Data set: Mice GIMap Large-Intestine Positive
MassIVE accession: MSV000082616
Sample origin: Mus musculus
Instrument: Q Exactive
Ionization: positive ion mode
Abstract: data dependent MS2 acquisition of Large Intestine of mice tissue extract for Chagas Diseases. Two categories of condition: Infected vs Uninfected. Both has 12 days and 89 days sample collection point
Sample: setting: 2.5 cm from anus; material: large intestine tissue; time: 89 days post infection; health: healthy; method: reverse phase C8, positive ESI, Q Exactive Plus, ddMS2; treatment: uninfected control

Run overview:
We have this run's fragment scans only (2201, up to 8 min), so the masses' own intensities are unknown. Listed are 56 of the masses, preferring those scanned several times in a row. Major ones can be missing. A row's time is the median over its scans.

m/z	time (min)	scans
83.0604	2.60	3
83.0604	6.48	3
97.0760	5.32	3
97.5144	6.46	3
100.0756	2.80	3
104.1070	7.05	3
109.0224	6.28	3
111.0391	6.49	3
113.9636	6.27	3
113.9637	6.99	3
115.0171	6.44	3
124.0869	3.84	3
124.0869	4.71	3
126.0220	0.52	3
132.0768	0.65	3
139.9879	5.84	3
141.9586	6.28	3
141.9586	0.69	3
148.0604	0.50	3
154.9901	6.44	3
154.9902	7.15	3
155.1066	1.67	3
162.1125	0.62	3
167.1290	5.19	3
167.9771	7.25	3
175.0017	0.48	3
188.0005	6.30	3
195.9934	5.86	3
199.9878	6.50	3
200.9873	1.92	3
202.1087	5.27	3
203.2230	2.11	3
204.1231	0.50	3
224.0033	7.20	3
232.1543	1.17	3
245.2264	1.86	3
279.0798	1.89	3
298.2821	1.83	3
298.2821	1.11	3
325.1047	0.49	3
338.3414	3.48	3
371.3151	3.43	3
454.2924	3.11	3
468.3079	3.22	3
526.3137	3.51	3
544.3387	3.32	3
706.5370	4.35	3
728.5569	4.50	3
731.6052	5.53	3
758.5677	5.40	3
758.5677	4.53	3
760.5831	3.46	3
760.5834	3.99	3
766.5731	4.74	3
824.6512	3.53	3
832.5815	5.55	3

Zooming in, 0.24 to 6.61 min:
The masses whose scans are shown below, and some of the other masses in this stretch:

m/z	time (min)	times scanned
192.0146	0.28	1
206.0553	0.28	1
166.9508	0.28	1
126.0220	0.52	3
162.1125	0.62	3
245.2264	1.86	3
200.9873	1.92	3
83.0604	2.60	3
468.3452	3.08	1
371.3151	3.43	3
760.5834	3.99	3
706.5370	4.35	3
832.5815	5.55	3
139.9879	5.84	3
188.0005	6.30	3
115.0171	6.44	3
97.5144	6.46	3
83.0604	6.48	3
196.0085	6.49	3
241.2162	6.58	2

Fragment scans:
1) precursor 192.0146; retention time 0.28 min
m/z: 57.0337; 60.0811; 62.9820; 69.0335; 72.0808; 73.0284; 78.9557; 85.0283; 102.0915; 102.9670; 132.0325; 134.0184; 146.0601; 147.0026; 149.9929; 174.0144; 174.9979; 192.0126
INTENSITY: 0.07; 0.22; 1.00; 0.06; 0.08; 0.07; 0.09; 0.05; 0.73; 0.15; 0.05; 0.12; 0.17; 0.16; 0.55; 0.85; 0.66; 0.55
Ion formula probably C4H8KN3NaO2+. Another ion of the same compound would help confirm this. Much of the strong signal is not assigned to this ion.

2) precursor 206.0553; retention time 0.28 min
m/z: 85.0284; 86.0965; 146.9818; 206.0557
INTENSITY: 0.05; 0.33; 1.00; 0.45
[M+Na]+ of C5H14NO4P, probably Phosphocholine, C[N+](C)(C)CCOP(=O)([O-])O. Estimated probability 0.90. Likely class: Organic phosphoric acids and derivatives.
Peaks: 206.0557 = C5H14NNaO4P+ (precursor) | 146.9818 = C2H5NaO4P+ loss of C3H9N | 86.0965 = C5H12N+
Chance of each structure for C5H14NO4P [M+Na]+: Phosphocholine, C[N+](C)(C)CCOP(=O)([O-])O 0.90 | none of these 0.10

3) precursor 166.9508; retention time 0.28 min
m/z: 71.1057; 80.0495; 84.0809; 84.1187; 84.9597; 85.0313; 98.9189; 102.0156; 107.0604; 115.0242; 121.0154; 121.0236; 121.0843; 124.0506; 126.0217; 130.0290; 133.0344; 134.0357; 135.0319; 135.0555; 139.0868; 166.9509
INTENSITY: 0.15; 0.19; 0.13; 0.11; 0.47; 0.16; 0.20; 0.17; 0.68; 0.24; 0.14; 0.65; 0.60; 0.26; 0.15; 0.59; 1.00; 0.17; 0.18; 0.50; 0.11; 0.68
Formula: undetermined. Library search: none.

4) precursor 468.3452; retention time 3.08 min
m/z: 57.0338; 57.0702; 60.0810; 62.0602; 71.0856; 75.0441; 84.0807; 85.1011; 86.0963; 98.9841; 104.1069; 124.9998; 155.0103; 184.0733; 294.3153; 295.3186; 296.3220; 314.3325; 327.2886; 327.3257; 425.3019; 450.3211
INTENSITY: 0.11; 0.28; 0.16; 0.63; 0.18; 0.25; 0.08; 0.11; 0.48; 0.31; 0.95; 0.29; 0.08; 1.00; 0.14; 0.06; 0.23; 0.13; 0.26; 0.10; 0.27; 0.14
Composition C23H51NO6P+; not identified further. Estimated probability 1.00. Likely class: Glycerophospholipids.
Peaks: 425.3019 = C21H46O6P+ loss of C2H5N | 327.3257 = C21H43O2+ | 327.2886 = C20H39O3+ | 294.3153 = C20H40N+ | 184.0733 = C5H15NO4P+ | 155.0103 = C3H8O5P+ | 124.9998 = C2H6O4P+ | 104.1069 = C5H14NO+ | 98.9841 = H4O4P+ | 86.0963 = C5H12N+ | 85.1011 = C6H13+ | 84.0807 = C5H10N+ | 75.0441 = C3H7O2+ | 71.0856 = C5H11+ | 62.0602 = C2H8NO+ | 60.0810 = C3H10N+ | 57.0702 = C4H9+ | 57.0338 = C3H5O+

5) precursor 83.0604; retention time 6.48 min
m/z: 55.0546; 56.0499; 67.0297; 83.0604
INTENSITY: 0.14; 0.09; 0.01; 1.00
C4H7N2+; most likely C4H6N2 as [M+H]+. No structure assigned.

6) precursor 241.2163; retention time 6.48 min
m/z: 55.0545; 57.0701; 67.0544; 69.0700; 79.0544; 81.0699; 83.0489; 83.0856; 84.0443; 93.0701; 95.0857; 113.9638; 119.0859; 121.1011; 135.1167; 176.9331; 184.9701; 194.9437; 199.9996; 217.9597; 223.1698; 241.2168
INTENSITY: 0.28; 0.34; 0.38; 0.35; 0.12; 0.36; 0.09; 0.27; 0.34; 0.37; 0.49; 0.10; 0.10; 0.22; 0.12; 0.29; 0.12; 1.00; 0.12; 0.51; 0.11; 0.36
C15H29O2+; most likely C15H28O2 as [M+H]+. No structure assigned. Estimated probability 0.81.
Peaks: 241.2168 = C15H29O2+ (precursor) | 121.1011 = C9H13+ | 119.0859 = C9H11+ | 95.0857 = C7H11+ | 93.0701 = C7H9+ | 83.0856 = C6H11+ | 83.0489 = C5H7O+ | 81.0699 = C6H9+ | 79.0544 = C6H7+ | 69.0700 = C5H9+ | 67.0544 = C5H7+ | 57.0701 = C4H9+ | 55.0545 = C4H7+

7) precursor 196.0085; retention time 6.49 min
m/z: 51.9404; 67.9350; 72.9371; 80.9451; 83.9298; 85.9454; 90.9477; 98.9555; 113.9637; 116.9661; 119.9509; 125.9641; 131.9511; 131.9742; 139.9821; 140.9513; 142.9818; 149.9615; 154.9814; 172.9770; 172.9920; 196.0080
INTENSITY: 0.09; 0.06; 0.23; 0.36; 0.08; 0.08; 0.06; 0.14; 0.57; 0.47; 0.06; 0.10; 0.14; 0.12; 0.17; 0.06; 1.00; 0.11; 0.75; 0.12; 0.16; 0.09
Likely inorganic or metal-containing ion. Estimated probability 0.80.

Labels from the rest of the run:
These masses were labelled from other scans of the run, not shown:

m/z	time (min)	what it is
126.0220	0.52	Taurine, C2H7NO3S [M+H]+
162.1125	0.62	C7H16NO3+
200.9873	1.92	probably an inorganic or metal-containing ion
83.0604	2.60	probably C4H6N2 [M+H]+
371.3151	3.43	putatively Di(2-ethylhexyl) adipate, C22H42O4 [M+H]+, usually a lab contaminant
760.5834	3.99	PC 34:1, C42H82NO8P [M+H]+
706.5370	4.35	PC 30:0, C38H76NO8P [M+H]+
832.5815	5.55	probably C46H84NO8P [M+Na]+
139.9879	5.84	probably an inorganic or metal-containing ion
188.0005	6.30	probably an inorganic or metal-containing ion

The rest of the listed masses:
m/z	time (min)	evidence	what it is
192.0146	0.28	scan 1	tentatively C4H8KN3NaO2+ (the spectrum may be mixed)
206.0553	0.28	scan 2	likely Phosphocholine, C5H14NO4P [M+Na]+
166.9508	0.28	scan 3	unknown
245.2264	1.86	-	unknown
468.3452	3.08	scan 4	C23H51NO6P+
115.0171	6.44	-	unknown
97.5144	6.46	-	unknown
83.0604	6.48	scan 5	probably C4H6N2 [M+H]+
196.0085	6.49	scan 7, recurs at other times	probably an inorganic or metal-containing ion (perhaps background, or a peak's tail)
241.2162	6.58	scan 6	probably C15H28O2 [M+H]+